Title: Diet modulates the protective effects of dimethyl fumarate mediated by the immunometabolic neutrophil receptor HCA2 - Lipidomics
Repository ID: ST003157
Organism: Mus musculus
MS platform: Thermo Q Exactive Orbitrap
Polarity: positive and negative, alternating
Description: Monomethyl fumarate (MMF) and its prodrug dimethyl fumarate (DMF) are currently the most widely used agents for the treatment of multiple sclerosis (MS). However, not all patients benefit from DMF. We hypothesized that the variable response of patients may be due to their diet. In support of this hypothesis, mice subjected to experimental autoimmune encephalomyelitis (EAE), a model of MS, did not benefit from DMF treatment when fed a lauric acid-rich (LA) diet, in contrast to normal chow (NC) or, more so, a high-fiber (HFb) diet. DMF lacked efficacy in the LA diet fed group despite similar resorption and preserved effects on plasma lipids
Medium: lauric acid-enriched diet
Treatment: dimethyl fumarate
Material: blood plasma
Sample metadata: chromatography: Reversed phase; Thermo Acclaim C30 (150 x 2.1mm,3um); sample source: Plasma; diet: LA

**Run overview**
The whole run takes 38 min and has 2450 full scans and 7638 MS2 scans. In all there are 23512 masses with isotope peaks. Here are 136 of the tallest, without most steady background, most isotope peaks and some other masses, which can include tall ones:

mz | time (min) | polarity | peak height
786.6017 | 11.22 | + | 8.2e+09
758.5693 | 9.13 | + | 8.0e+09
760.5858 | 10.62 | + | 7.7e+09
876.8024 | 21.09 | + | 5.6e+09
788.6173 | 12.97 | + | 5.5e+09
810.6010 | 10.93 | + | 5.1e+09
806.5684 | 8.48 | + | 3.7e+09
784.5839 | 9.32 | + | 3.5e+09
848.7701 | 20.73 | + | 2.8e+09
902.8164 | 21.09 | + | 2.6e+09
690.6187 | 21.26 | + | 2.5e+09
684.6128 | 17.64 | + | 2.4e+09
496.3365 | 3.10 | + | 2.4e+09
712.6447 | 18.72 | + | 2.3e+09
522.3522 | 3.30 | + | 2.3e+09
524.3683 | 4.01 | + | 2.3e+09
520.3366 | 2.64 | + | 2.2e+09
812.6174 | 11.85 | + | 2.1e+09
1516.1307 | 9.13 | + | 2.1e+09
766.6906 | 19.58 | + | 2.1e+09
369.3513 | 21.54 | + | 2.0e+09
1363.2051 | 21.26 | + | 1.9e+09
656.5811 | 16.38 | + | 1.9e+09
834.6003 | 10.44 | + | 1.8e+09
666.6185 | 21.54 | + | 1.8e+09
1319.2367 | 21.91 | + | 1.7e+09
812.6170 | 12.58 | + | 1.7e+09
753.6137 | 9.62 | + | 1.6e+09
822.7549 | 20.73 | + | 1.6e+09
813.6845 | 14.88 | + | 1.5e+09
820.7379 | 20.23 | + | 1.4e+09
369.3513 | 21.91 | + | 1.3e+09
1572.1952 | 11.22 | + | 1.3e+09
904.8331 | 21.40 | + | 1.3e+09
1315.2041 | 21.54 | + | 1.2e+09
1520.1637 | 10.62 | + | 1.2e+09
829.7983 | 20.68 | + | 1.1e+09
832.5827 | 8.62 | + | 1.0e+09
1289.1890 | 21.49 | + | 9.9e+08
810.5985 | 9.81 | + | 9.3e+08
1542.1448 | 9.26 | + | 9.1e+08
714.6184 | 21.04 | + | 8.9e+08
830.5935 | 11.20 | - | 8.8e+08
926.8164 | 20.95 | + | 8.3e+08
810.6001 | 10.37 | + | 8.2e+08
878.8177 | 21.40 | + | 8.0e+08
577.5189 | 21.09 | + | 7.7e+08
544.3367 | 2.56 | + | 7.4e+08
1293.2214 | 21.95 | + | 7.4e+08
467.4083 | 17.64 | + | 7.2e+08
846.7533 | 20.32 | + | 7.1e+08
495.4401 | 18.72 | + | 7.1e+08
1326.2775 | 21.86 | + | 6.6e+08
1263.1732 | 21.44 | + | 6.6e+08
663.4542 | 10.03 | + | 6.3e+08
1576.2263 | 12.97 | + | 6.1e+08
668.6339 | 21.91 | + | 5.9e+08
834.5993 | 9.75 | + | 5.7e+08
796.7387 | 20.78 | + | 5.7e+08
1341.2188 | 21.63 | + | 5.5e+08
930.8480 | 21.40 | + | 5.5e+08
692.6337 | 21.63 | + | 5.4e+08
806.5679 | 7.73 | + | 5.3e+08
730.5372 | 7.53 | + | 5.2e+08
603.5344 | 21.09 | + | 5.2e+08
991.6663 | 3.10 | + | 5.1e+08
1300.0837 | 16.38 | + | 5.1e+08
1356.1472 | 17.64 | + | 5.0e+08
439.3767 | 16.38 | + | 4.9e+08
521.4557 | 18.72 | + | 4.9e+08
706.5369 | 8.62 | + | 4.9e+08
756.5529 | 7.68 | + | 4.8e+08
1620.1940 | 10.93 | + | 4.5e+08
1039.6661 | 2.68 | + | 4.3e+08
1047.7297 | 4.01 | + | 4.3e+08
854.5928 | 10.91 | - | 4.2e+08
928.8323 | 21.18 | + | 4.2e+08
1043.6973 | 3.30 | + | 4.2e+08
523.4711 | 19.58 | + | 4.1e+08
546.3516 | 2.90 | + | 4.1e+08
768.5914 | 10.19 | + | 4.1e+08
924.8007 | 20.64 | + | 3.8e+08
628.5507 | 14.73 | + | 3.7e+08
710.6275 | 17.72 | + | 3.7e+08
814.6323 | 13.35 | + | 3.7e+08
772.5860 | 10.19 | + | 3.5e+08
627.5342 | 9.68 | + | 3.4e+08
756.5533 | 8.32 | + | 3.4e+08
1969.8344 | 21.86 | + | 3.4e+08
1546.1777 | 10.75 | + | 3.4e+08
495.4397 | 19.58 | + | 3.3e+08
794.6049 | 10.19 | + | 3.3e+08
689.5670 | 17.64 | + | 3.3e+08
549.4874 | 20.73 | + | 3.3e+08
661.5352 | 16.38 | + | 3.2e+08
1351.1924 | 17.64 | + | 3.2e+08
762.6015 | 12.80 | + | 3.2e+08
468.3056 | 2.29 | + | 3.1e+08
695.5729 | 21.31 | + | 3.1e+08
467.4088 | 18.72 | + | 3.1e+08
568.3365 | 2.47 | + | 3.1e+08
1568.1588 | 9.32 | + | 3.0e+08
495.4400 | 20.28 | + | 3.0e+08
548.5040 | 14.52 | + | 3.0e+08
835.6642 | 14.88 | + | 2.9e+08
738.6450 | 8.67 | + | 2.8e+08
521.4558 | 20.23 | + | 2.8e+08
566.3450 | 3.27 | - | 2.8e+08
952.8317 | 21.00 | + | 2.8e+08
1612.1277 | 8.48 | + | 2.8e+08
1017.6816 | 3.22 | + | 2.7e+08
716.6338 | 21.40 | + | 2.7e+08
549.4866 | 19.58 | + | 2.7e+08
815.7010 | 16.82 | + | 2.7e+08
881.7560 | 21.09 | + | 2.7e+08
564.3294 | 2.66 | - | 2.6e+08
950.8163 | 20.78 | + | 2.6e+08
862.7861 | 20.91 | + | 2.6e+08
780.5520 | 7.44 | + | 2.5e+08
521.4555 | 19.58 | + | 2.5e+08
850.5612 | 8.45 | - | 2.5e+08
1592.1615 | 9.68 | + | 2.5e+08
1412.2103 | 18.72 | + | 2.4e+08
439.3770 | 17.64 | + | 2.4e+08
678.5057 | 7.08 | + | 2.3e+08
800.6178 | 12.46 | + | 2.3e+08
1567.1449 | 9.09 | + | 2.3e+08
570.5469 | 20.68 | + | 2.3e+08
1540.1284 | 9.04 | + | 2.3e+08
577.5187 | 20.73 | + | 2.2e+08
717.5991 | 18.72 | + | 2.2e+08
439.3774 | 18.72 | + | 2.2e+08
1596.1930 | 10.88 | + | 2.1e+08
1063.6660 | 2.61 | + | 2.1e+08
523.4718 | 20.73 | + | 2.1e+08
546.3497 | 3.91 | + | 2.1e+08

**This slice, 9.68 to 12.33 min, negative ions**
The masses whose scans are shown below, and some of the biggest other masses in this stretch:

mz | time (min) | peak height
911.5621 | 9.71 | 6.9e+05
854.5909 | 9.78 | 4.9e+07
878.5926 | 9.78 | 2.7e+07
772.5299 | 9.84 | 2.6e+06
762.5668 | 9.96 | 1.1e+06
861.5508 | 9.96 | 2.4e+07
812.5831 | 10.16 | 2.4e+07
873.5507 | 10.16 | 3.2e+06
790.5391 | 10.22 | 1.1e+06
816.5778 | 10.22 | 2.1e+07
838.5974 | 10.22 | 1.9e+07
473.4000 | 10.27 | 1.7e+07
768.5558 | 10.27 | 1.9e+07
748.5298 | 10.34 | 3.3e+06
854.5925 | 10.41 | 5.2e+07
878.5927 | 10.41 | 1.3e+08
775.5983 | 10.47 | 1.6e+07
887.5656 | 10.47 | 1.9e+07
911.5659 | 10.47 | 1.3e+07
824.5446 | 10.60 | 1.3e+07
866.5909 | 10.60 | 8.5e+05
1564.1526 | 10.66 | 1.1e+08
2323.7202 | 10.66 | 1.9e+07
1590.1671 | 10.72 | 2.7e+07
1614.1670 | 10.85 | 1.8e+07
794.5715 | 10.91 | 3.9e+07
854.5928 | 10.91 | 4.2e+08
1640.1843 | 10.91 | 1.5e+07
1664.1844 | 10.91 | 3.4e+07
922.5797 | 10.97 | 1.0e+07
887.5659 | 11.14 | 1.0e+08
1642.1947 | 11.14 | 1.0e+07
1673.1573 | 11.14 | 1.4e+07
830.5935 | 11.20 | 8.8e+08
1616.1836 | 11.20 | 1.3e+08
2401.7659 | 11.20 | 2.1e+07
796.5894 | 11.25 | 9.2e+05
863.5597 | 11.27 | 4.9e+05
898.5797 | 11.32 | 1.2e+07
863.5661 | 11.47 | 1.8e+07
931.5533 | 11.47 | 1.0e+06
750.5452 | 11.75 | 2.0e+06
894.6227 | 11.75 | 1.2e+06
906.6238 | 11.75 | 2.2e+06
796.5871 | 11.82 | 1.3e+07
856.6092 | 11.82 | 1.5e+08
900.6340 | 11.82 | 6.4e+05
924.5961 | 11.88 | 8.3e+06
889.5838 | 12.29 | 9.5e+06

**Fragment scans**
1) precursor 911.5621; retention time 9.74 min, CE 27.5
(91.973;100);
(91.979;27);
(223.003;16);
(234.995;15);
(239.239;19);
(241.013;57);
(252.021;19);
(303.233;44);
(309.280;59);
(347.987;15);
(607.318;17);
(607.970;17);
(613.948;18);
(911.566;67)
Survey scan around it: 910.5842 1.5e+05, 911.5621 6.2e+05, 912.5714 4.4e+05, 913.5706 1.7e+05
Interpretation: phosphatidylinositol; PI 20:1_20:4; C49H85O13P; [M-H]-. Chain lengths come from the fragments; sn-positions and double-bond positions are open.
Annotated peaks: 911.566 C49H84O13P- precursor; 309.280 C20H37O2-; 303.233 C20H31O2-; 241.013 C6H10O8P-; 239.239 C16H31O-

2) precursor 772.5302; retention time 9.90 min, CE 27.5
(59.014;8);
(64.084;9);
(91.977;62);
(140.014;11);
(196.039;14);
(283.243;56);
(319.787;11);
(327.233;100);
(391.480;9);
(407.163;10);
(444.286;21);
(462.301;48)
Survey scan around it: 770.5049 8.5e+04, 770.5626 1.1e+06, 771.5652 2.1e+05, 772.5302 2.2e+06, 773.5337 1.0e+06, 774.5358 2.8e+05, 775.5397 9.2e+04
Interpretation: The ion is C45H75NO7P-. (p = 1.00). Class: Glycerophospholipids.
Annotated peaks: 283.243 C21H31-; 196.039 C5H11NO5P-; 59.014 C2H3O2-

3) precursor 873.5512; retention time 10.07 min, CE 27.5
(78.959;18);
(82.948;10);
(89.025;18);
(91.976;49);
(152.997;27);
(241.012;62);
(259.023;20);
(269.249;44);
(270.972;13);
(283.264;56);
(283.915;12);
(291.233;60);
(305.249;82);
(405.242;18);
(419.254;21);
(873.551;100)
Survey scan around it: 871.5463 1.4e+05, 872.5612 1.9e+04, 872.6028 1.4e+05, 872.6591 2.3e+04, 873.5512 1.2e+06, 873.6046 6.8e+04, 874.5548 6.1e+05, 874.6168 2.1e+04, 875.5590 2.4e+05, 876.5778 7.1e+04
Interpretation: phosphatidylinositol; PI 37:3; C46H83O13P; [M-H]-. Sum composition; the individual chains are not resolved.
Annotated peaks: 873.551 C46H82O13P- precursor; 305.249 C20H33O2-; 291.233 C19H31O2-; 283.264 C18H35O2-; 269.249 C17H33O2-; 259.023 C6H12O9P-; 241.012 C6H10O8P-; 152.997 C3H6O5P-; 89.025 C3H5O3-; 78.959 O3P-

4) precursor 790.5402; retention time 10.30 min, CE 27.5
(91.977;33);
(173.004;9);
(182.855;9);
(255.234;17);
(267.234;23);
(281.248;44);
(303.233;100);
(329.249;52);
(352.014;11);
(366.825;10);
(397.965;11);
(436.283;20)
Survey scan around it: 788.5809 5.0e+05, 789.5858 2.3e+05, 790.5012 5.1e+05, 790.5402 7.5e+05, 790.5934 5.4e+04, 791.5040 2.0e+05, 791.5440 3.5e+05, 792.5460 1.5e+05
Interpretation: Likely formula C45H78NO8P ([M-H]-, ion C45H77NO8P-). (p = 0.94). Class: Glycerophospholipids.
Annotated peaks: 436.283 C21H43NO6P-; 329.249 C22H33O2-; 303.233 C20H31O2-; 281.248 C18H33O2-; 267.234 C17H31O2-; 255.234 C16H31O2-

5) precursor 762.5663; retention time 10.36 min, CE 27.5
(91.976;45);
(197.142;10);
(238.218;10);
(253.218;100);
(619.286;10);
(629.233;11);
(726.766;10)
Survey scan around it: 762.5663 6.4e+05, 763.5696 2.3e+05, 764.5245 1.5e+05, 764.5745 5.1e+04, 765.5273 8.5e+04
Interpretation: Likely formula C39H78NO7P ([M+CH3COO]-, ion C41H81NO9P-). (p = 0.77). Class: Glycerophospholipids.
Annotated peaks: 253.218 C16H29O2-; 238.218 C15H28NO-

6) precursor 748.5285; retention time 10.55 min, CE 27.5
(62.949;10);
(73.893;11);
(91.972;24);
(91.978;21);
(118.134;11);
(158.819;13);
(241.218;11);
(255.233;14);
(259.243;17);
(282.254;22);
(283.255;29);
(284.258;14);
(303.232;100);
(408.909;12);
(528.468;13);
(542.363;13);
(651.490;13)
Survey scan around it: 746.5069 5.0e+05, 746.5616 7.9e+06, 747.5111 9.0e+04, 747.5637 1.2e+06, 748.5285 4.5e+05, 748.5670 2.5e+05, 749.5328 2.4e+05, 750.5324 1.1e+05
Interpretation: Probably PE O-38:6, C43H76NO7P, as [M-H]-. (p = 0.71).
Annotated peaks: 651.490 C42H68O3P-; 542.363 C29H53NO6P-; 303.232 C20H31O2-; 259.243 C19H31-; 255.233 C16H31O2-; 241.218 C15H29O2-

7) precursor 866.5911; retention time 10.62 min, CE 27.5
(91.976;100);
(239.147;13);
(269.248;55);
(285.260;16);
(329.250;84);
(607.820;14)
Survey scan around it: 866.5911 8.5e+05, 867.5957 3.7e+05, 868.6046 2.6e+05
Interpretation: Best ion formula, uncertain: C48H85NO10P-.
Annotated peaks: 329.250 C22H33O2-; 285.260 C21H33-; 269.248 C17H33O2-; 239.147 C17H19O-

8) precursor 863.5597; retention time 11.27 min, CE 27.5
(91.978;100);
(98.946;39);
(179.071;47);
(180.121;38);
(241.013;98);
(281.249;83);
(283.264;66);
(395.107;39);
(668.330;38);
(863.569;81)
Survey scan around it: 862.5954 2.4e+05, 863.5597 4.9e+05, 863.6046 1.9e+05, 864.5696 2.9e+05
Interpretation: Best ion formula, uncertain: C45H84O13P-. (p = 0.72).
Annotated peaks: 863.569 C45H84O13P- precursor; 283.264 C18H35O2-; 281.249 C18H33O2-; 179.071 C10H11O3-

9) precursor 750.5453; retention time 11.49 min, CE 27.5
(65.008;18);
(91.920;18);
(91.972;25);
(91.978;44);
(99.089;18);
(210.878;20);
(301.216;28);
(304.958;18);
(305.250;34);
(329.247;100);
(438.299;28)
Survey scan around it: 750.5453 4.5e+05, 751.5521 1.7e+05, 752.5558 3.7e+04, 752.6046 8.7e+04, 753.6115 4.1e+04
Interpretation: Likely formula C43H78NO7P ([M-H]-, ion C43H77NO7P-). (p = 0.95). Class: Glycerophospholipids.
Annotated peaks: 438.299 C21H45NO6P-; 329.247 C22H33O2-; 305.250 C20H33O2-; 301.216 C20H29O2-

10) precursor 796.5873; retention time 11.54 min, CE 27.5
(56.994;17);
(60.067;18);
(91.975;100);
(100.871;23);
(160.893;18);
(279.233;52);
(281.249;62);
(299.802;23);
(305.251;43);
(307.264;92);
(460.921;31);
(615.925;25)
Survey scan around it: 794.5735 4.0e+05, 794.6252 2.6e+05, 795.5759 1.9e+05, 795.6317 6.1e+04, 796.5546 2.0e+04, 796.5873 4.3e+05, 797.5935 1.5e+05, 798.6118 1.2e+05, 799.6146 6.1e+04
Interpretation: Likely formula C45H84NO8P ([M-H]-, ion C45H83NO8P-). (p = 0.94). Class: Glycerophospholipids.
Annotated peaks: 307.264 C20H35O2-; 305.251 C20H33O2-; 281.249 C18H33O2-; 279.233 C18H31O2-

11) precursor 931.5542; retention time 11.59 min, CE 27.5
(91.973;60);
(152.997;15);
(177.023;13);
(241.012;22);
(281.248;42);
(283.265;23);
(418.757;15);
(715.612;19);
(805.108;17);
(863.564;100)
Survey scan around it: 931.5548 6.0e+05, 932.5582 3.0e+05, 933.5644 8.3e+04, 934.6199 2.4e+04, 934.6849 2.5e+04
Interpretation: The ion is C46H85NaO15P-. (p = 0.98). Class: Glycerophospholipids. Another ion of the same compound would help confirm this.
Annotated peaks: 283.265 C18H35O2-

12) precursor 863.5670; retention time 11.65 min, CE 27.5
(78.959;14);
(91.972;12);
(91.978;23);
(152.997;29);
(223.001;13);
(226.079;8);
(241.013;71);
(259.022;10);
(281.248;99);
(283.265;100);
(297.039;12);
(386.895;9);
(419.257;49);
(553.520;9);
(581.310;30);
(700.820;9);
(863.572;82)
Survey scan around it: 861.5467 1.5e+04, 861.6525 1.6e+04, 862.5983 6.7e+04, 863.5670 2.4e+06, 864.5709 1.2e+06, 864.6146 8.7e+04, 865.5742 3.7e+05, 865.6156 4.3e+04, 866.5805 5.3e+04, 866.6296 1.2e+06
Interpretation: PI 18:0_18:1, C45H85O13P, [M-H]-; phosphatidylinositol by its class-specific fragments.
Annotated peaks: 863.572 C45H84O13P- precursor; 581.310 C27H50O11P-; 553.520 C35H69O4-; 419.257 C21H40O6P-; 297.039 C9H14O9P-; 283.265 C18H35O2-; 281.248 C18H33O2-; 241.013 C6H10O8P-; 223.001 C6H8O7P-; 152.997 C3H6O5P-; 78.959 O3P-

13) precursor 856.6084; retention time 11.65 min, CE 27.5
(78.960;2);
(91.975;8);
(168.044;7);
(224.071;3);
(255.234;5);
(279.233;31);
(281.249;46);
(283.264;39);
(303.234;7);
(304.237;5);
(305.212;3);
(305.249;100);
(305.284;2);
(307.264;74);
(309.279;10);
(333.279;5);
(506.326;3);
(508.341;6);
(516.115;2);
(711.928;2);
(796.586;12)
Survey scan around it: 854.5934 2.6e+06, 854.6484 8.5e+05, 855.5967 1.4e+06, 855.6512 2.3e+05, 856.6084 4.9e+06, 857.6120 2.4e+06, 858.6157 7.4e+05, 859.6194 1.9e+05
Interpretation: Fragments are those of a phosphatidylcholine. Mass fits PC 38:3, C46H86NO8P, as [M+HCOO]-. Sum composition; the individual chains are not resolved.
Annotated peaks: 796.586 C45H83NO8P-; 508.341 C25H51NO7P-; 333.279 C22H37O2-; 309.279 C20H37O2-; 307.264 C20H35O2-; 305.249 C20H33O2-; 303.234 C20H31O2-; 283.264 C18H35O2-; 281.249 C18H33O2-; 279.233 C18H31O2-; 255.234 C16H31O2-; 168.044 C4H11NO4P-

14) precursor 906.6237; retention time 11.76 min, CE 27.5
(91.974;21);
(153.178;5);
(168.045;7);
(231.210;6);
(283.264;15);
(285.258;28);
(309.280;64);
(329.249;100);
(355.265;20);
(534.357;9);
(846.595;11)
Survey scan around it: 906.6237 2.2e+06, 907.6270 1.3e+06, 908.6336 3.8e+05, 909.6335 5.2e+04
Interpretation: The ion is C51H89NO10P-. (p = 0.97). Class: Glycerophospholipids.
Annotated peaks: 534.357 C27H53NO7P-; 329.249 C22H33O2-; 309.280 C20H37O2-; 285.258 C21H33-; 283.264 C18H35O2-

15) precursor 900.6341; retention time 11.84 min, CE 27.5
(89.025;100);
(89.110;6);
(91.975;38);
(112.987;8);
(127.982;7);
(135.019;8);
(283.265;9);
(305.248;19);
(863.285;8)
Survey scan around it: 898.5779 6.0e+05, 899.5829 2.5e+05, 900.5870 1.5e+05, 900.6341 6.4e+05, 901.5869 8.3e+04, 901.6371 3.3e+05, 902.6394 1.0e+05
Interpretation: Low-mass fragments fit 89.110 C4H13N2-, 89.025 C3H5O3-. Often a marker: 89.025 (lactate); isomers are possible.

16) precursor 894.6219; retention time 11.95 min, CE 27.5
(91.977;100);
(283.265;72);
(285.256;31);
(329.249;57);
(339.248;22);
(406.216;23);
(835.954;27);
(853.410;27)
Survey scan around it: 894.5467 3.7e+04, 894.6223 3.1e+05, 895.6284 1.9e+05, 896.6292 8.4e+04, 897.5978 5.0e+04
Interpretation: Best ion formula, uncertain: C50H89NO10P-. (p = 0.68).
Annotated peaks: 329.249 C22H33O2-; 283.265 C18H35O2-

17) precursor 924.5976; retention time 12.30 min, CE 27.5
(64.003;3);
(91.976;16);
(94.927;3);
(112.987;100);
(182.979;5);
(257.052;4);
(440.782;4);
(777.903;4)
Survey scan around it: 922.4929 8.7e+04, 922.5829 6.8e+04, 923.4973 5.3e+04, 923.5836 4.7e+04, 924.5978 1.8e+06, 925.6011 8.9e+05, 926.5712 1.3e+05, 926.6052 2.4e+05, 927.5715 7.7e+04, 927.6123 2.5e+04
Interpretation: This mass peaks at the same time as that of scan 13, and the two masses fit one molecule, C46H86NO8P, as [M+HCOO]- there and [M+HCOO+HCOONa]- here. Going by this scan only: Probably PS 42:5, C48H84NO10P, as [M+CH3COO]-. (p = 0.72).
Annotated peaks: 112.987 C4HO4-

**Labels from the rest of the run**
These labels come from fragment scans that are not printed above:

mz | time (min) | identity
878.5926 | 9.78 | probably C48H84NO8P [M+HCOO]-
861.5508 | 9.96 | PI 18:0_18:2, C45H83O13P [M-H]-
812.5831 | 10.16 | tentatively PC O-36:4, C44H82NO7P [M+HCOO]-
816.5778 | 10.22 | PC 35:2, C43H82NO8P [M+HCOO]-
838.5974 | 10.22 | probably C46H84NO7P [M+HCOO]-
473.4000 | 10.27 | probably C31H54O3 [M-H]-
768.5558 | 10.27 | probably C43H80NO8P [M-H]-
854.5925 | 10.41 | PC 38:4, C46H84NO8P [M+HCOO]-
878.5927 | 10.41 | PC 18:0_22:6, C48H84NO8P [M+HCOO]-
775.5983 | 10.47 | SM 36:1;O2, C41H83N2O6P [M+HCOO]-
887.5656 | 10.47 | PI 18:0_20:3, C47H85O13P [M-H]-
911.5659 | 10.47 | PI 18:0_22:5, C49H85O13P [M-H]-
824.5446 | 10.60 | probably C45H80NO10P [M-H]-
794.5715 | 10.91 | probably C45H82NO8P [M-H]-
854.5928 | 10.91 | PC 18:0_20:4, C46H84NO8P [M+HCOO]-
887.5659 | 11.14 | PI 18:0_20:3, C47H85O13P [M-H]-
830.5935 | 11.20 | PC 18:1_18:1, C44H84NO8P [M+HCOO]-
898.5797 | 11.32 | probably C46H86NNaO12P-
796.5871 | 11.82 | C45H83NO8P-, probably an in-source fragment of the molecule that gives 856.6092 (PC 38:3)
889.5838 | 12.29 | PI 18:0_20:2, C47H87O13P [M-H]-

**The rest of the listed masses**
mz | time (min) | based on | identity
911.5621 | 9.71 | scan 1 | PI 20:1_20:4, C49H85O13P [M-H]-
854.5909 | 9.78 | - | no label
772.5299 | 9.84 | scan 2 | C45H75NO7P-
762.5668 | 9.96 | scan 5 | probably C39H78NO7P [M+CH3COO]-
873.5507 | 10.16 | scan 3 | PI 37:3, C46H83O13P [M-H]-
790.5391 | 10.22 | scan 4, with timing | probably C45H78NO8P [M-H]-, though it may just be [M+Na-2H]- of the molecule that gives 768.5558 (C43H80NO8P)
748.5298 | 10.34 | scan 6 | likely PE O-38:6, C43H76NO7P [M-H]-
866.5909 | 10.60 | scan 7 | tentatively C48H85NO10P-
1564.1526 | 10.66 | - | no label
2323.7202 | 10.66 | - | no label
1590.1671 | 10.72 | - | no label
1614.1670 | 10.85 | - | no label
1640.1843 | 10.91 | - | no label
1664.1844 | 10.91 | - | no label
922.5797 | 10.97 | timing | probably [M+HCOO+HCOONa]- of the molecule that gives 854.5928 (PC 18:0_20:4)
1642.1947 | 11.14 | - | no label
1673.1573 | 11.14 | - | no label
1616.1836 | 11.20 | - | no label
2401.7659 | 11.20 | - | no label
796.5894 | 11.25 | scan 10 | probably C45H84NO8P [M-H]-
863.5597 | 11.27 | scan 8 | tentatively C45H84O13P-
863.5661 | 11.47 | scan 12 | PI 18:0_18:1, C45H85O13P [M-H]-
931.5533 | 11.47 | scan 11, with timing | probably [M-H+HCOONa]- of the molecule that gives 863.5661 (PI 18:0_18:1)
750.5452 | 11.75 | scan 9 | probably C43H78NO7P [M-H]-
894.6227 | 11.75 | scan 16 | tentatively C50H89NO10P-
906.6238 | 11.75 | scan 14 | C51H89NO10P-
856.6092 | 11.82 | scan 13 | PC 38:3, C46H86NO8P [M+HCOO]-
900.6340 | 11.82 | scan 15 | no label
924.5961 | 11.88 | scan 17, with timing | likely PS 42:5, C48H84NO10P [M+CH3COO]-, though it may just be [M+HCOO+HCOONa]- of the molecule that gives 856.6092 (PC 38:3)

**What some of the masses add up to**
- At 10.91 min, 2 masses probably come from one molecule, PC 18:0_20:4 (C46H84NO8P): 854.5928 [M+HCOO]- and 922.5797 [M+HCOO+HCOONa]-.
- At 11.47 min, 2 masses probably come from one molecule, PI 18:0_18:1 (C45H85O13P): 863.5661 [M-H]- and 931.5533 [M-H+HCOONa]-.
- At 11.82 min, 2 masses probably come from one molecule, PC 38:3 (C46H86NO8P): 856.6092 [M+HCOO]- and 796.5871 fragment.